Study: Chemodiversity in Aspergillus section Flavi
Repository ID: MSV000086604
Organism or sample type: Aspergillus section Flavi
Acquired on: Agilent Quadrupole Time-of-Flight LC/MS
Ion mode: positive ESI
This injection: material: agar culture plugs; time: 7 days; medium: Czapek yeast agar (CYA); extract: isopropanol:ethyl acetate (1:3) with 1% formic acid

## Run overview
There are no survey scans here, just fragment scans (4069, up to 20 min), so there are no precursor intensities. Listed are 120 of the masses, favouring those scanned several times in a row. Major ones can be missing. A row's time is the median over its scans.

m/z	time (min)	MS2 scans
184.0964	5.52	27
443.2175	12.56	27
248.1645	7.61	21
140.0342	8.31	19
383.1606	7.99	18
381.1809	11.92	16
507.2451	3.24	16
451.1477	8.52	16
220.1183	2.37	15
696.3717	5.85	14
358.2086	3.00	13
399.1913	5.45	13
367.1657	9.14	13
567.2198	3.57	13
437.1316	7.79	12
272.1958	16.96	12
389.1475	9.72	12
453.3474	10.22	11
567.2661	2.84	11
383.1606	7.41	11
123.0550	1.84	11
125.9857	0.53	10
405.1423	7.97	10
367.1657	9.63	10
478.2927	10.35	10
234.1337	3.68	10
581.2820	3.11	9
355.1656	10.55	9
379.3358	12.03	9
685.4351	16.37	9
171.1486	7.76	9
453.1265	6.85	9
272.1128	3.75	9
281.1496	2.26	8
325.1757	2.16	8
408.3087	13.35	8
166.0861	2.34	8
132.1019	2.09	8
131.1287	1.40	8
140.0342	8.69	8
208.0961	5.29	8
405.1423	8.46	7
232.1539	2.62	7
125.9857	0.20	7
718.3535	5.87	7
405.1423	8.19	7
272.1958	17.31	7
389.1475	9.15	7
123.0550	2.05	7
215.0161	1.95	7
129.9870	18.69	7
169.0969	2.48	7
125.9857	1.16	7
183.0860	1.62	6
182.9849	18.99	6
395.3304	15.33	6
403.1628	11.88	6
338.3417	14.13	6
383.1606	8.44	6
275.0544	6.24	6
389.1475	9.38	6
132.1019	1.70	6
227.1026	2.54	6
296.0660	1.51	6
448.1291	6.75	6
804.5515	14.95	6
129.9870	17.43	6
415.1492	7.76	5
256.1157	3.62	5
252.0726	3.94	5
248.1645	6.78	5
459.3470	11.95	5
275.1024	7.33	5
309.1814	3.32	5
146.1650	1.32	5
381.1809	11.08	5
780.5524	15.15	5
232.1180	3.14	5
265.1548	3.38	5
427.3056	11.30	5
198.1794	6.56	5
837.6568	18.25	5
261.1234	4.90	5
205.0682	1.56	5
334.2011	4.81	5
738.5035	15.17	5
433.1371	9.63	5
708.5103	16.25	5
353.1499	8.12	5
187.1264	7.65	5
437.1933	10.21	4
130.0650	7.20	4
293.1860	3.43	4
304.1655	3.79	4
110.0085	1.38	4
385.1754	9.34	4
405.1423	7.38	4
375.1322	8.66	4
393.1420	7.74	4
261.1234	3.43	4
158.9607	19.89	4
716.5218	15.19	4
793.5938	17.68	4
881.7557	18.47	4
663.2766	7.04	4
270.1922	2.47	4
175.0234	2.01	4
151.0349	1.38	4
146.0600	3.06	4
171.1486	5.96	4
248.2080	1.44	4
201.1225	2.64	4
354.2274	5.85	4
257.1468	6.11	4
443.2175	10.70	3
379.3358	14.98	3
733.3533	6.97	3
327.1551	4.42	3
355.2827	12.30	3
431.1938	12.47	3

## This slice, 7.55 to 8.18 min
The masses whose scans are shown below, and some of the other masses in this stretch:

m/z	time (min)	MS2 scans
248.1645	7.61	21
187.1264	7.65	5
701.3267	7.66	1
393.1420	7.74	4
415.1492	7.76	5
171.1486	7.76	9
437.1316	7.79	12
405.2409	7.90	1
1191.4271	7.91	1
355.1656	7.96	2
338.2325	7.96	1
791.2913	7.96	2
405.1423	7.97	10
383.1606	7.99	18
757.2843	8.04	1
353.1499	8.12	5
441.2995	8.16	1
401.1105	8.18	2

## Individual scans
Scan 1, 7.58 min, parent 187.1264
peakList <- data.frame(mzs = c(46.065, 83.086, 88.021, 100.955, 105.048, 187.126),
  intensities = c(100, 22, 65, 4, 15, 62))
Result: [M+H]+ of C9H18N2S, probably 3-cyclohexyl-1,1-dimethylthiourea, CN(C)C(=S)NC1CCCCC1. Confidence 0.79.
Assigned peaks:
- 46.065 C2H8N+
- 83.086 C6H11+
- 88.021 C3H6NS+
- 105.048 C3H9N2S+
- 187.126 precursor
Candidates for C9H18N2S [M+H]+, with the chance of each:
- 3-cyclohexyl-1,1-dimethylthiourea, CN(C)C(=S)NC1CCCCC1: 0.79
- none of these: 0.21

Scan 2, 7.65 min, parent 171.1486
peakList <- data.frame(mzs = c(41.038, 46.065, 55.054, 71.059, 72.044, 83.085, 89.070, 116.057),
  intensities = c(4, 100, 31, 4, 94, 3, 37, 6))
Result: [M+H]+ of C9H18N2O, probably 3-Cyclohexyl-1,1-dimethylurea, CN(C)C(=O)NC1CCCCC1. Confidence 0.74. Likely class: Organic carbonic acids and derivatives.
Assigned peaks:
- 41.038 C3H5+
- 46.065 C2H8N+
- 55.054 C4H7+
- 72.044 C3H6NO+
- 89.070 C3H9N2O+
Candidates for C9H18N2O [M+H]+, with the chance of each:
- 3-Cyclohexyl-1,1-dimethylurea, CN(C)C(=O)NC1CCCCC1: 0.74
- none of these: 0.26

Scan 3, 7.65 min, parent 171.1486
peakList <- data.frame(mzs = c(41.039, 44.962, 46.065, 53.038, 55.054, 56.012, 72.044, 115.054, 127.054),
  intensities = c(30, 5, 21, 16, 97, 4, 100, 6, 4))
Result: Ion C9H19N2O+, likely [M+H]+ of C9H18N2O; structure open. Confidence 0.97.
Assigned peaks:
- 41.039 C3H5+
- 46.065 C2H8N+
- 53.038 C4H5+
- 55.054 C4H7+
- 56.012 C2H2NO+
- 72.044 C3H6NO+
Candidates for C9H18N2O [M+H]+, with the chance of each:
- 3-Cyclohexyl-1,1-dimethylurea, CN(C)C(=O)NC1CCCCC1: 0.28
- none of these: 0.72

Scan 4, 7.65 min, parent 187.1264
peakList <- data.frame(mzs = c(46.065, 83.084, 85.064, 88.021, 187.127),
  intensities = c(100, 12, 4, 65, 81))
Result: [M+H]+ of C9H18N2S, probably 3-cyclohexyl-1,1-dimethylthiourea, CN(C)C(=S)NC1CCCCC1. Confidence 0.79.
Assigned peaks:
- 46.065 C2H8N+
- 88.021 C3H6NS+
- 187.127 precursor
Candidates for C9H18N2S [M+H]+, with the chance of each:
- 3-cyclohexyl-1,1-dimethylthiourea, CN(C)C(=S)NC1CCCCC1: 0.79
- none of these: 0.21

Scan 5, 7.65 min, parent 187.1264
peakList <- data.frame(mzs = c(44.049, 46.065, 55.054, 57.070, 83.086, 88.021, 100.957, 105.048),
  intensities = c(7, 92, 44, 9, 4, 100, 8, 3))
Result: [M+H]+ of C9H18N2S, probably 3-cyclohexyl-1,1-dimethylthiourea, CN(C)C(=S)NC1CCCCC1. Confidence 0.78.
Assigned peaks:
- 44.049 C2H6N+
- 46.065 C2H8N+
- 55.054 C4H7+
- 57.070 C4H9+
- 83.086 C6H11+
- 88.021 C3H6NS+
Candidates for C9H18N2S [M+H]+, with the chance of each:
- 3-cyclohexyl-1,1-dimethylthiourea, CN(C)C(=S)NC1CCCCC1: 0.78
- none of these: 0.22

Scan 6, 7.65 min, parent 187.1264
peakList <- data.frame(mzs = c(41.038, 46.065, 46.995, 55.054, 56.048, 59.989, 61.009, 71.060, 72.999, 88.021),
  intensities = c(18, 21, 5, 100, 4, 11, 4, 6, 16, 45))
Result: Ion C9H19N2S+, likely [M+H]+ of C9H18N2S; structure open. Confidence 0.94.
Assigned peaks:
- 41.038 C3H5+
- 46.065 C2H8N+
- 46.995 CH3S+
- 55.054 C4H7+
- 56.048 C3H6N+
- 59.989 CH2NS+
- 71.060 C3H7N2+
- 88.021 C3H6NS+
Candidates for C9H18N2S [M+H]+, with the chance of each:
- 3-cyclohexyl-1,1-dimethylthiourea, CN(C)C(=S)NC1CCCCC1: 0.24
- none of these: 0.76

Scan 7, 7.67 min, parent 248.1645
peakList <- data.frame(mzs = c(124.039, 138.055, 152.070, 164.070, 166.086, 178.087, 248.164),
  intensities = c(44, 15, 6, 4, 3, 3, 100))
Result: Ion C15H22NO2+, likely [M+H]+ of C15H21NO2; structure open. Confidence 0.99.
Assigned peaks:
- 124.039 C6H6NO2+
- 138.055 C7H8NO2+
- 152.070 C8H10NO2+
- 164.070 C9H10NO2+
- 166.086 C9H12NO2+
- 248.164 precursor
Candidates for C15H21NO2 [M+H]+, with the chance of each:
- C=CC1CC(C)CC(C)C1c1c(O)cc[nH]c1=O: 0.16
- CC1CCC2C(C1)c1c(cc[nH]c1=O)OC2(C)C: 0.07
- CC1CC(C)C2c3c(cc[nH]c3=O)OC(C)C2C1: 0.07
- C=CC1CC(C)CC(C)C1c1cn(O)ccc1=O (in silico): 0.06
- none of these: 0.64

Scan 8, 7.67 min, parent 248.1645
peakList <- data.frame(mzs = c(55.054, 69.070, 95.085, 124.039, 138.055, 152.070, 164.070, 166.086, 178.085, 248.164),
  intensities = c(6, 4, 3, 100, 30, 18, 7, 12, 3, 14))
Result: Ion C15H22NO2+, likely [M+H]+ of C15H21NO2; structure open. Confidence 0.99.
Assigned peaks:
- 55.054 C4H7+
- 69.070 C5H9+
- 124.039 C6H6NO2+
- 138.055 C7H8NO2+
- 152.070 C8H10NO2+
- 164.070 C9H10NO2+
- 166.086 C9H12NO2+
- 248.164 precursor
Candidates for C15H21NO2 [M+H]+, with the chance of each:
- C=CC1CC(C)CC(C)C1c1c(O)cc[nH]c1=O: 0.16
- CC1CCC2C(C1)c1c(cc[nH]c1=O)OC2(C)C: 0.07
- CC1CC(C)C2c3c(cc[nH]c3=O)OC(C)C2C1: 0.07
- C=CC1CC(C)CC(C)C1c1cn(O)ccc1=O (in silico): 0.06
- none of these: 0.64

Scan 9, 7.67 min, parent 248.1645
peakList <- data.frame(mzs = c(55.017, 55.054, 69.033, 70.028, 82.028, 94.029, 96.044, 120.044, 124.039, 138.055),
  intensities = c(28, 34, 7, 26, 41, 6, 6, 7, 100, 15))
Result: Ion C15H22NO2+, likely [M+H]+ of C15H21NO2; structure open. Confidence 0.98.
Assigned peaks:
- 55.017 C3H3O+
- 55.054 C4H7+
- 69.033 C4H5O+
- 70.028 C3H4NO+
- 82.028 C4H4NO+
- 94.029 C5H4NO+
- 96.044 C5H6NO+
- 120.044 C7H6NO+
- 124.039 C6H6NO2+
- 138.055 C7H8NO2+
Candidates for C15H21NO2 [M+H]+, with the chance of each:
- CC1CC(C)C2c3c(cc[nH]c3=O)OC(C)C2C1: 0.09
- C=CC1CC(C)CC(C)C1c1c(O)cc[nH]c1=O: 0.07
- C=CC1CC(C)CC(C)C1c1cn(O)ccc1=O (in silico): 0.04
- CC1CCC2C(C1)c1c(cc[nH]c1=O)OC2(C)C: 0.04
- none of these: 0.76

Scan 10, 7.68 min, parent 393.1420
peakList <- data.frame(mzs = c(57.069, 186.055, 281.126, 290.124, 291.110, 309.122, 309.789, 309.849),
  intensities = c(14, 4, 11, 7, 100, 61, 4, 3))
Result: Ion formula probably C20H22N2NaO5+. A better scan would help confirm this. Confidence 0.73.
Assigned peaks:
- 57.069 C4H9+
- 186.055 C11H8NO2+
- 281.126 C15H18N2NaO2+
- 291.110 C16H16N2NaO2+
- 309.122 C18H17N2O3+
Candidates for C20H22N2O5 [M+Na]+, with the chance of each:
- Speradine D, CC(=O)CC(=O)N1C(=O)C2C(Cc3cccc4c3C2(O)C(=O)N4C)C1(C)C: 0.14
- none of these: 0.86

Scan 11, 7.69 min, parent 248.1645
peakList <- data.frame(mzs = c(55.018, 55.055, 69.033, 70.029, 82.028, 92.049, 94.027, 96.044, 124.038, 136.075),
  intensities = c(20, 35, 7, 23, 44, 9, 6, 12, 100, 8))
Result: Ion C15H22NO2+, likely [M+H]+ of C15H21NO2; structure open. Confidence 0.98.
Assigned peaks:
- 55.018 C3H3O+
- 55.055 C4H7+
- 69.033 C4H5O+
- 70.029 C3H4NO+
- 82.028 C4H4NO+
- 92.049 C6H6N+
- 96.044 C5H6NO+
- 124.038 C6H6NO2+
- 136.075 C8H10NO+
Candidates for C15H21NO2 [M+H]+, with the chance of each:
- CC1CC(C)C2c3c(cc[nH]c3=O)OC(C)C2C1: 0.09
- C=CC1CC(C)CC(C)C1c1c(O)cc[nH]c1=O: 0.07
- C=CC1CC(C)CC(C)C1c1cn(O)ccc1=O (in silico): 0.04
- CC1CCC2C(C1)c1c(cc[nH]c1=O)OC2(C)C: 0.04
- none of these: 0.76

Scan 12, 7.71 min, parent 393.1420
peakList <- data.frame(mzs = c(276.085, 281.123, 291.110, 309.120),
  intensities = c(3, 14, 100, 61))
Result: Ion formula probably C20H22N2NaO5+. A better scan would help confirm this. Confidence 0.73.
Assigned peaks:
- 291.110 C16H16N2NaO2+
- 309.120 C16H18N2NaO3+
Candidates for C20H22N2O5 [M+Na]+, with the chance of each:
- Speradine D, CC(=O)CC(=O)N1C(=O)C2C(Cc3cccc4c3C2(O)C(=O)N4C)C1(C)C: 0.14
- none of these: 0.86

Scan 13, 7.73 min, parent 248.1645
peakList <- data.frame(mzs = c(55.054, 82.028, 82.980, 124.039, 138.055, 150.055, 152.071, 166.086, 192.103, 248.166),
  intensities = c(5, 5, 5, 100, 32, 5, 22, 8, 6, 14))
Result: Ion C15H22NO2+, likely [M+H]+ of C15H21NO2; structure open. Confidence 0.96.
Assigned peaks:
- 55.054 C4H7+
- 82.028 C4H4NO+
- 124.039 C6H6NO2+
- 138.055 C7H8NO2+
- 150.055 C8H8NO2+
- 166.086 C9H12NO2+
- 248.166 precursor
Candidates for C15H21NO2 [M+H]+, with the chance of each:
- C=CC1CC(C)CC(C)C1c1c(O)cc[nH]c1=O: 0.16
- CC1CCC2C(C1)c1c(cc[nH]c1=O)OC2(C)C: 0.07
- CC1CC(C)C2c3c(cc[nH]c3=O)OC(C)C2C1: 0.07
- C=CC1CC(C)CC(C)C1c1cn(O)ccc1=O (in silico): 0.06
- none of these: 0.64

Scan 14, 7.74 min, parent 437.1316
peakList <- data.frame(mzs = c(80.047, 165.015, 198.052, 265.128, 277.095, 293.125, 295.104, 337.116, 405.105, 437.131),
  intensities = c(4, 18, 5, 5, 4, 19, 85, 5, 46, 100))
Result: Ion C21H22N2NaO7+, likely [M+Na]+ of C21H22N2O7; structure open. Confidence 0.94.
Assigned peaks:
- 80.047 C3H7NNa+
- 165.015 C6H6NaO4+
- 198.052 C10H9NNaO2+
- 277.095 C17H13N2O2+
- 293.125 C16H18N2NaO2+
- 295.104 C15H16N2NaO3+
- 337.116 C19H17N2O4+
- 405.105 C20H18N2NaO6+
- 437.131 precursor

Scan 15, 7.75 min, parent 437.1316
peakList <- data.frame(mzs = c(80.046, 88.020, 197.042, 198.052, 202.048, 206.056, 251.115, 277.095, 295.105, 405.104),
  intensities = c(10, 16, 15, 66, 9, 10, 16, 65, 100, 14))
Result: The ion is C21H22N2NaO7+. Another ion of the same compound would help confirm this. Confidence 0.94.
Assigned peaks:
- 80.046 C3H7NNa+
- 197.042 C7H10NaO5+
- 198.052 C10H9NNaO2+
- 206.056 C11H10O4+•
- 251.115 C14H16N2NaO+
- 277.095 C15H14N2NaO2+
- 295.105 C15H16N2NaO3+
- 405.104 C20H18N2NaO6+

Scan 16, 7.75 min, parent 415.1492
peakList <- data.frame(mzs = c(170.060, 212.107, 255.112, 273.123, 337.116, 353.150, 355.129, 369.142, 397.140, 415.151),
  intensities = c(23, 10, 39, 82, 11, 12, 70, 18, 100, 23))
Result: Elutes with scan 14, and together they fit one molecule, C21H22N2O7, as [M+Na]+ there and [M+H]+ here. The ion is then C21H23N2O7+.
Assigned peaks:
- 170.060 C11H8NO+
- 212.107 C14H14NO+
- 255.112 C15H15N2O2+
- 273.123 C15H17N2O3+
- 337.116 C19H17N2O4+
- 355.129 C19H19N2O5+
- 369.142 C20H21N2O5+
- 397.140 C21H21N2O6+
- 415.151 precursor
Candidates for C21H22N2O7 [M+H]+, with the chance of each:
- Penicamedine A, CC(=O)C1(O)C(=O)N2C(C)(C)C3Cc4cccc5c4C4(OC1(O)C2(O)C34)C(=O)N5C: 0.18
- Speradine C, CN1C(=O)C23OC(=O)C45OC(C)(O)C(O)C(=O)N4C(C)(C)C(Cc4cccc1c42)C35: 0.15
- none of these: 0.67

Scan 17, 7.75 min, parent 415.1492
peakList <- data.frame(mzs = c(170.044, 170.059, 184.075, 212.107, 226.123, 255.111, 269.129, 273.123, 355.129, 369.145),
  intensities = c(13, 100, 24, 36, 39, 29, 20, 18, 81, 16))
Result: Elutes with scan 14, and together they fit one molecule, C21H22N2O7, as [M+Na]+ there and [M+H]+ here. The ion is then C21H23N2O7+.
Assigned peaks:
- 170.044 C7H8NO4+
- 170.059 C11H8NO+
- 184.075 C12H10NO+
- 212.107 C14H14NO+
- 226.123 C15H16NO+
- 255.111 C15H15N2O2+
- 273.123 C15H17N2O3+
- 355.129 C19H19N2O5+
- 369.145 C20H21N2O5+
Candidates for C21H22N2O7 [M+H]+, with the chance of each:
- Speradine C, CN1C(=O)C23OC(=O)C45OC(C)(O)C(O)C(=O)N4C(C)(C)C(Cc4cccc1c42)C35: 0.19
- Penicamedine A, CC(=O)C1(O)C(=O)N2C(C)(C)C3Cc4cccc5c4C4(OC1(O)C2(O)C34)C(=O)N5C: 0.18
- none of these: 0.63

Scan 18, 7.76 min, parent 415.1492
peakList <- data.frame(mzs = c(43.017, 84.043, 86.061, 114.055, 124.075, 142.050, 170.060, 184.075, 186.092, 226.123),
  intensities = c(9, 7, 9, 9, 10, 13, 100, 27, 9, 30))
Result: Appears at about the same time as scan 14, and together they fit one molecule, C21H22N2O7, as [M+Na]+ there and [M+H]+ here. So this ion is probably C21H23N2O7+.
Assigned peaks:
- 43.017 C2H3O+
- 84.043 C4H6NO+
- 86.061 C4H8NO+
- 114.055 C5H8NO2+
- 124.075 C7H10NO+
- 142.050 C6H8NO3+
- 170.060 C11H8NO+
- 184.075 C12H10NO+
- 186.092 C12H12NO+
- 226.123 C15H16NO+
Candidates for C21H22N2O7 [M+H]+, with the chance of each:
- Speradine C, CN1C(=O)C23OC(=O)C45OC(C)(O)C(O)C(=O)N4C(C)(C)C(Cc4cccc1c42)C35: 0.16
- Penicamedine A, CC(=O)C1(O)C(=O)N2C(C)(C)C3Cc4cccc5c4C4(OC1(O)C2(O)C34)C(=O)N5C: 0.15
- none of these: 0.69

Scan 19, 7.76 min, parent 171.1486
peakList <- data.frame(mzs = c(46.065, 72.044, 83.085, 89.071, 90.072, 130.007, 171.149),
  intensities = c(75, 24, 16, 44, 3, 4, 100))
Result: [M+H]+ of C9H18N2O, probably 3-Cyclohexyl-1,1-dimethylurea, CN(C)C(=O)NC1CCCCC1. Confidence 0.74. Likely class: Organic carbonic acids and derivatives.
Assigned peaks:
- 46.065 C2H8N+
- 72.044 C3H6NO+
- 83.085 C6H11+
- 89.071 C3H9N2O+
- 171.149 precursor
Candidates for C9H18N2O [M+H]+, with the chance of each:
- 3-Cyclohexyl-1,1-dimethylurea, CN(C)C(=O)NC1CCCCC1: 0.74
- none of these: 0.26

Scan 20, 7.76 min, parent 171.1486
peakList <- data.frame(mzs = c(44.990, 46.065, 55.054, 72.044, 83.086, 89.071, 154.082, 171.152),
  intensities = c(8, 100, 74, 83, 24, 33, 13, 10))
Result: [M+H]+ of C9H18N2O, probably 3-Cyclohexyl-1,1-dimethylurea, CN(C)C(=O)NC1CCCCC1. Confidence 0.74. Likely class: Organic carbonic acids and derivatives.
Assigned peaks:
- 46.065 C2H8N+
- 55.054 C4H7+
- 72.044 C3H6NO+
- 83.086 C6H11+
- 89.071 C3H9N2O+
Candidates for C9H18N2O [M+H]+, with the chance of each:
- 3-Cyclohexyl-1,1-dimethylurea, CN(C)C(=O)NC1CCCCC1: 0.74
- none of these: 0.26

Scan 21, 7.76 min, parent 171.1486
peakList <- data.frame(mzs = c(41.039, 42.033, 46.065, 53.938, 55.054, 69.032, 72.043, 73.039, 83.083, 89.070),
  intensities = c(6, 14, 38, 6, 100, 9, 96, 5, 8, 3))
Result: Ion C9H19N2O+, likely [M+H]+ of C9H18N2O; structure open. Confidence 0.98.
Assigned peaks:
- 41.039 C3H5+
- 46.065 C2H8N+
- 55.054 C4H7+
- 69.032 C4H5O+
- 72.043 C3H6NO+
- 73.039 C2H5N2O+
Candidates for C9H18N2O [M+H]+, with the chance of each:
- 3-Cyclohexyl-1,1-dimethylurea, CN(C)C(=O)NC1CCCCC1: 0.28
- none of these: 0.72

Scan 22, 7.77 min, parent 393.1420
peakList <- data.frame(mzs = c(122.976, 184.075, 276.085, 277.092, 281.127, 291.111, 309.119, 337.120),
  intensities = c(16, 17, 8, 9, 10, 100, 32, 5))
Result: Ion formula probably C20H22N2NaO5+. A better scan would help confirm this. Confidence 0.73.
Assigned peaks:
- 184.075 C12H10NO+
- 276.085 C14H14NO5+
- 281.127 C17H17N2O2+
- 291.111 C16H16N2NaO2+
- 309.119 C16H18N2NaO3+
Candidates for C20H22N2O5 [M+Na]+, with the chance of each:
- Speradine D, CC(=O)CC(=O)N1C(=O)C2C(Cc3cccc4c3C2(O)C(=O)N4C)C1(C)C: 0.14
- none of these: 0.86

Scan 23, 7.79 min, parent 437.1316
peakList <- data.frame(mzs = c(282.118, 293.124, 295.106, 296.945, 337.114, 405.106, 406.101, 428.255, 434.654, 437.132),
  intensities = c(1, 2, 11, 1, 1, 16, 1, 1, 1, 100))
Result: Ion C21H22N2NaO7+, likely [M+Na]+ of C21H22N2O7; structure open. Confidence 0.92.
Assigned peaks:
- 293.124 C16H18N2NaO2+
- 295.106 C17H15N2O3+
- 337.114 C17H18N2NaO4+
- 405.106 C20H18N2NaO6+
- 437.132 precursor

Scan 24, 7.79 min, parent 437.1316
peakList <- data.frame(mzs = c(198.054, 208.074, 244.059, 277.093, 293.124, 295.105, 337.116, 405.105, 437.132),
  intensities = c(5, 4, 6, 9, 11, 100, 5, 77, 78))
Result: Ion C21H22N2NaO7+, likely [M+Na]+ of C21H22N2O7; structure open. Confidence 0.94.
Assigned peaks:
- 198.054 C12H8NO2+
- 244.059 C13H10NO4+
- 277.093 C15H14N2NaO2+
- 293.124 C16H18N2NaO2+
- 337.116 C17H18N2NaO4+
- 405.105 C20H18N2NaO6+
- 437.132 precursor

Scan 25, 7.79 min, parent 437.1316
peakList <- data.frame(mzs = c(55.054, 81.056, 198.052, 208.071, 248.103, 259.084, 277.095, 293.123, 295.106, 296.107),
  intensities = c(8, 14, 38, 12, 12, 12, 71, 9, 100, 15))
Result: The ion is C21H22N2NaO7+. Another ion of the same compound would help confirm this. Confidence 0.94.
Assigned peaks:
- 55.054 C4H7+
- 198.052 C10H9NNaO2+
- 248.103 C14H16O4+•
- 259.084 C15H12N2NaO+
- 277.095 C17H13N2O2+
- 295.106 C17H15N2O3+

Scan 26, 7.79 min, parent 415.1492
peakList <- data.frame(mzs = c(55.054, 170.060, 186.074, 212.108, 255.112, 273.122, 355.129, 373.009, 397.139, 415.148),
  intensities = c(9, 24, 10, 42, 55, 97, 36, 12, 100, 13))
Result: Elutes with scan 14, and the two masses fit one molecule, C21H22N2O7, as [M+Na]+ there and [M+H]+ here. The ion is then C21H23N2O7+.
Assigned peaks:
- 55.054 C4H7+
- 170.060 C11H8NO+
- 255.112 C15H15N2O2+
- 273.122 C15H17N2O3+
- 355.129 C19H19N2O5+
- 397.139 C21H21N2O6+
- 415.148 precursor
Candidates for C21H22N2O7 [M+H]+, with the chance of each:
- Penicamedine A, CC(=O)C1(O)C(=O)N2C(C)(C)C3Cc4cccc5c4C4(OC1(O)C2(O)C34)C(=O)N5C: 0.17
- Speradine C, CN1C(=O)C23OC(=O)C45OC(C)(O)C(O)C(=O)N4C(C)(C)C(Cc4cccc1c42)C35: 0.15
- none of these: 0.68

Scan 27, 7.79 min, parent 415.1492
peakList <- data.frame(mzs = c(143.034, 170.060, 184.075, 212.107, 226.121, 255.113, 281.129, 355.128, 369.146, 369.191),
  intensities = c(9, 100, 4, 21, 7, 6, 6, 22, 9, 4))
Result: Elutes with scan 14, and the two masses fit one molecule, C21H22N2O7, as [M+Na]+ there and [M+H]+ here. So this ion is probably C21H23N2O7+.
Assigned peaks:
- 143.034 C6H7O4+
- 170.060 C11H8NO+
- 184.075 C12H10NO+
- 212.107 C14H14NO+
- 226.121 C15H16NO+
- 281.129 C17H17N2O2+
- 355.128 C19H19N2O5+
Candidates for C21H22N2O7 [M+H]+, with the chance of each:
- Speradine C, CN1C(=O)C23OC(=O)C45OC(C)(O)C(O)C(=O)N4C(C)(C)C(Cc4cccc1c42)C35: 0.19
- Penicamedine A, CC(=O)C1(O)C(=O)N2C(C)(C)C3Cc4cccc5c4C4(OC1(O)C2(O)C34)C(=O)N5C: 0.18
- none of these: 0.63

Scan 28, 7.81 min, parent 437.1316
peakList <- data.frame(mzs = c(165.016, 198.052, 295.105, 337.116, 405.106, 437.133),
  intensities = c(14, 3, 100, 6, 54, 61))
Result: Formula candidates: C21H22N2NaO7+, score 0.55. The first would be C21H22N2O7 as [M+Na]+. Under C21H22N2NaO7+: assigned ions: 405.106 C20H18N2NaO6+, 295.105 C15H16N2NaO3+, 165.016 C6H6NaO4+.

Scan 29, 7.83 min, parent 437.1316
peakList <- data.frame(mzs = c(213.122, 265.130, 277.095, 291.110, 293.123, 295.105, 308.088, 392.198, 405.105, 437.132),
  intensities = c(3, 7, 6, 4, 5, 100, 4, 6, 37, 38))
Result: Ion C21H22N2NaO7+, likely [M+Na]+ of C21H22N2O7; structure open. Confidence 0.92.
Assigned peaks:
- 265.130 C15H18N2NaO+
- 295.105 C15H16N2NaO3+
- 405.105 C20H18N2NaO6+
- 437.132 precursor

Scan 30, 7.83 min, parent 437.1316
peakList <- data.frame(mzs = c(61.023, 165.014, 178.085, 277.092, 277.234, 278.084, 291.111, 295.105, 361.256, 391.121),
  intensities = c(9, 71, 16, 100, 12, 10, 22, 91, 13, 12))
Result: The ion is C21H22N2NaO7+. Another ion of the same compound would help confirm this. Confidence 0.94.
Assigned peaks:
- 277.092 C12H16NNaO5+•
- 291.111 C18H15N2O2+
- 295.105 C15H16N2NaO3+

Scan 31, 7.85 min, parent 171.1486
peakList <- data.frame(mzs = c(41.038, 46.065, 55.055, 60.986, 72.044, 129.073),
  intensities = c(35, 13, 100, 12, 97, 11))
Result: Ion C9H19N2O+, likely [M+H]+ of C9H18N2O; structure open. Confidence 0.97.
Assigned peaks:
- 41.038 C3H5+
- 46.065 C2H8N+
- 55.055 C4H7+
- 72.044 C3H6NO+
Candidates for C9H18N2O [M+H]+, with the chance of each:
- 3-Cyclohexyl-1,1-dimethylurea, CN(C)C(=O)NC1CCCCC1: 0.28
- none of these: 0.72

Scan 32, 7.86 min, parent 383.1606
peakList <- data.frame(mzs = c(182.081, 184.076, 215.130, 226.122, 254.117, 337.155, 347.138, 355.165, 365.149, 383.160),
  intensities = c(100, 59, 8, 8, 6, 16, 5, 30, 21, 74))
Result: Best formula C21H22N2O5 as [M+H]+; not identified further.
Assigned peaks:
- 182.081 C9H12NO3+
- 184.076 C12H10NO+
- 226.122 C15H16NO+
- 254.117 C16H16NO2+
- 337.155 C20H21N2O3+
- 347.138 C21H19N2O3+
- 355.165 C20H23N2O4+
- 365.149 C21H21N2O4+
- 383.160 precursor

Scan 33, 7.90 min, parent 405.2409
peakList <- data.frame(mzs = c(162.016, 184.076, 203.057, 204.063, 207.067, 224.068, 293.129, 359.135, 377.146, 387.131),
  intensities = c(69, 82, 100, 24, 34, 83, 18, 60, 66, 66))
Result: Not annotated.

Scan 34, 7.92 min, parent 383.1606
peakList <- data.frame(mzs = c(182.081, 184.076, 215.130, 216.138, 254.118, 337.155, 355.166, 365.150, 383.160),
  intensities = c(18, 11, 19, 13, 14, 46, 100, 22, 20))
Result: Ion C21H23N2O5+, likely [M+H]+ of C21H22N2O5; structure open. Confidence 0.97.
Assigned peaks:
- 182.081 C9H12NO3+
- 184.076 C12H10NO+
- 215.130 C14H17NO+•
- 216.138 C14H18NO+
- 254.118 C16H16NO2+
- 337.155 C20H21N2O3+
- 355.166 C20H23N2O4+
- 365.150 C21H21N2O4+
- 383.160 precursor

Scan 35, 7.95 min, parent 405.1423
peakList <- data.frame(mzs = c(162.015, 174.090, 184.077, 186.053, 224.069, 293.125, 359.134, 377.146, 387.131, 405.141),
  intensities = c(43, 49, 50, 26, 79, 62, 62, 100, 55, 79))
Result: Elutes with scan 32, and the two masses fit one molecule, C21H22N2O5, as [M+H]+ there and [M+Na]+ here. Going by this scan only: Precursor ion composition C16H18FN8O4+; no structure assigned.
Assigned peaks:
- 184.077 C9H11FNO2+
- 224.069 C7H7FN7O+
- 359.134 C15H17N7O4+•
- 377.146 C15H18FN8O3+
- 387.131 C16H16FN8O3+
- 405.141 precursor

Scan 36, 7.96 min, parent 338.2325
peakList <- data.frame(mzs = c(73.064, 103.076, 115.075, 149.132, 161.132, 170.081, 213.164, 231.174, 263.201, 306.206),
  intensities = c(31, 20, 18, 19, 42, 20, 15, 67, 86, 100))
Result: Tentatively Restricticin, CCCC=CC=CC=C(C)C1OCC(C)C(OC)C1OC(=O)CN (C19H31NO4, [M+H]+). Confidence 0.60.
Assigned peaks:
- 73.064 C4H9O+
- 103.076 C5H11O2+
- 115.075 C6H11O2+
- 149.132 C11H17+
- 161.132 C12H17+
- 170.081 C8H12NO3+
- 213.164 C16H21+
- 231.174 C16H23O+
- 263.201 C17H27O2+
- 306.206 C18H28NO3+
Candidates for C19H31NO4 [M+H]+, with the chance of each:
- Restricticin, CCCC=CC=CC=C(C)C1OCC(C)C(OC)C1OC(=O)CN: 0.60
- CCCC=CC=CC=C(C)C1OCC(C)C(OC)C1NCC(=O)O: 0.09
- none of these: 0.31

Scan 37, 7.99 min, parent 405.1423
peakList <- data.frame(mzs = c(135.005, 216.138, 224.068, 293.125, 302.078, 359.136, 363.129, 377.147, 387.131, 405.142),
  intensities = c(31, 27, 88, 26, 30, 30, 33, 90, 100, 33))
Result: Appears at about the same time as scan 32, and together they fit one molecule, C21H22N2O5, as [M+H]+ there and [M+Na]+ here. So this ion is probably C21H22N2NaO5+.
Assigned peaks:
- 135.005 C5H4NaO3+
- 216.138 C14H18NO+
- 224.068 C12H11NNaO2+
- 293.125 C16H18N2NaO2+
- 302.078 C17H13NNaO3+
- 359.136 C20H20N2NaO3+
- 363.129 C19H20N2NaO4+
- 377.147 C20H22N2NaO4+
- 387.131 C21H20N2NaO4+
- 405.142 precursor

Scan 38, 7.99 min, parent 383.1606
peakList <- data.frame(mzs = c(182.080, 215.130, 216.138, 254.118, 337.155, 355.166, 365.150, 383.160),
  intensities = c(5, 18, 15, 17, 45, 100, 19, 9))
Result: Ion C21H23N2O5+, likely [M+H]+ of C21H22N2O5; structure open. Confidence 0.97.
Assigned peaks:
- 182.080 C9H12NO3+
- 215.130 C14H17NO+•
- 216.138 C14H18NO+
- 254.118 C16H16NO2+
- 337.155 C20H21N2O3+
- 355.166 C20H23N2O4+
- 365.150 C21H21N2O4+
- 383.160 precursor

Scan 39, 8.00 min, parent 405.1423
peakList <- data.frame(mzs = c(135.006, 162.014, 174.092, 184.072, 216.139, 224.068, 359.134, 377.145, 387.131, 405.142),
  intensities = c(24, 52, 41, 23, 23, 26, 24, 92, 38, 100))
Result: Elutes with scan 32, and the two masses fit one molecule, C21H22N2O5, as [M+H]+ there and [M+Na]+ here. The ion is then C21H22N2NaO5+.
Assigned peaks:
- 224.068 C12H11NNaO2+
- 359.134 C20H20N2NaO3+
- 377.145 C20H22N2NaO4+
- 387.131 C21H20N2NaO4+
- 405.142 precursor

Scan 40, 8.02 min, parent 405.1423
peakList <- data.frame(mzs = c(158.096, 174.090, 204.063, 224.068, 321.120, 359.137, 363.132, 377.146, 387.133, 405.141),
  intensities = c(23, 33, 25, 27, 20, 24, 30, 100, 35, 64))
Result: Comes out with scan 32, and together they fit one molecule, C21H22N2O5, as [M+H]+ there and [M+Na]+ here. The ion is then C21H22N2NaO5+.
Assigned peaks:
- 158.096 C11H12N+
- 174.090 C11H12NO+
- 204.063 C9H11NNaO3+
- 224.068 C12H11NNaO2+
- 321.120 C17H18N2NaO3+
- 377.146 C20H22N2NaO4+
- 405.141 precursor

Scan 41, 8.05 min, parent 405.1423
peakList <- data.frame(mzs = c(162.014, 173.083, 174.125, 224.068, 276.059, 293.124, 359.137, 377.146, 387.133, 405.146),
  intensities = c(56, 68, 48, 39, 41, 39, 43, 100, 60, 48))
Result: Elutes with scan 32, and together they fit one molecule, C21H22N2O5, as [M+H]+ there and [M+Na]+ here. The ion is then C21H22N2NaO5+.
Assigned peaks:
- 173.083 C11H11NO+•
- 224.068 C12H11NNaO2+
- 293.124 C16H18N2NaO2+
- 377.146 C20H22N2NaO4+

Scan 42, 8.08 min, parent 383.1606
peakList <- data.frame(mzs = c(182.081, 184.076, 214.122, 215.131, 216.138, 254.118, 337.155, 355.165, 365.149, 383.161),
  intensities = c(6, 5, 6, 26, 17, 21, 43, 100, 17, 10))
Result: Ion C21H23N2O5+, likely [M+H]+ of C21H22N2O5; structure open. Confidence 0.97.
Assigned peaks:
- 182.081 C9H12NO3+
- 184.076 C12H10NO+
- 214.122 C14H16NO+
- 215.131 C14H17NO+•
- 216.138 C14H18NO+
- 254.118 C16H16NO2+
- 337.155 C20H21N2O3+
- 355.165 C20H23N2O4+
- 365.149 C21H21N2O4+
- 383.161 precursor

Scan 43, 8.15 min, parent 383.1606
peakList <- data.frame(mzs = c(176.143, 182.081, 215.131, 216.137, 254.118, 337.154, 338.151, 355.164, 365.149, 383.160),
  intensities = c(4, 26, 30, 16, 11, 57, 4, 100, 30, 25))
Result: The ion is C21H23N2O5+. Confidence 1.00.
Assigned peaks:
- 182.081 C9H12NO3+
- 215.131 C14H17NO+•
- 216.137 C14H18NO+
- 254.118 C16H16NO2+
- 337.154 C20H21N2O3+
- 355.164 C20H23N2O4+
- 365.149 C21H21N2O4+
- 383.160 precursor

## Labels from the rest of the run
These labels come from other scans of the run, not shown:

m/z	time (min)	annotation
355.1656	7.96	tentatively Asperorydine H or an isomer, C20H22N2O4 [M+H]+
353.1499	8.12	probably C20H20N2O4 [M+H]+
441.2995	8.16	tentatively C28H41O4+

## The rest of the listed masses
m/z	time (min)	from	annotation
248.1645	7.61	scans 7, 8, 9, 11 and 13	probably C15H21NO2 [M+H]+
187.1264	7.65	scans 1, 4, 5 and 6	likely 3-cyclohexyl-1,1-dimethylthiourea, C9H18N2S [M+H]+
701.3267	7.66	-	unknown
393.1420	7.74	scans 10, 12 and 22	tentatively C20H22N2NaO5+
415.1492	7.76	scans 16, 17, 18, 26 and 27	probably C21H22N2O7 [M+H]+
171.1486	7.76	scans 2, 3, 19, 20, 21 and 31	likely 3-Cyclohexyl-1,1-dimethylurea, C9H18N2O [M+H]+
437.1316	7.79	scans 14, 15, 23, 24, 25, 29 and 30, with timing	probably [M+Na]+ of the molecule that gives 415.1492 (C21H22N2O7)
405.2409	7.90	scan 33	unknown
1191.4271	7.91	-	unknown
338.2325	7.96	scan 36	tentatively Restricticin, C19H31NO4 [M+H]+
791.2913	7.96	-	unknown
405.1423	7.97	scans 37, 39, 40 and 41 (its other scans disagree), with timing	probably [M+Na]+ of the molecule that gives 383.1606 (C21H22N2O5)
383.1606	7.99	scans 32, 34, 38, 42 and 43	probably C21H22N2O5 [M+H]+
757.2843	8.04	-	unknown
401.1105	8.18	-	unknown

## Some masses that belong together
- At 7.76 min, 2 masses probably come from one molecule, C21H22N2O7: 415.1492 [M+H]+ and 437.1316 [M+Na]+.
- At 7.99 min, 2 masses probably come from one molecule, C21H22N2O5: 383.1606 [M+H]+ and 405.1423 [M+Na]+.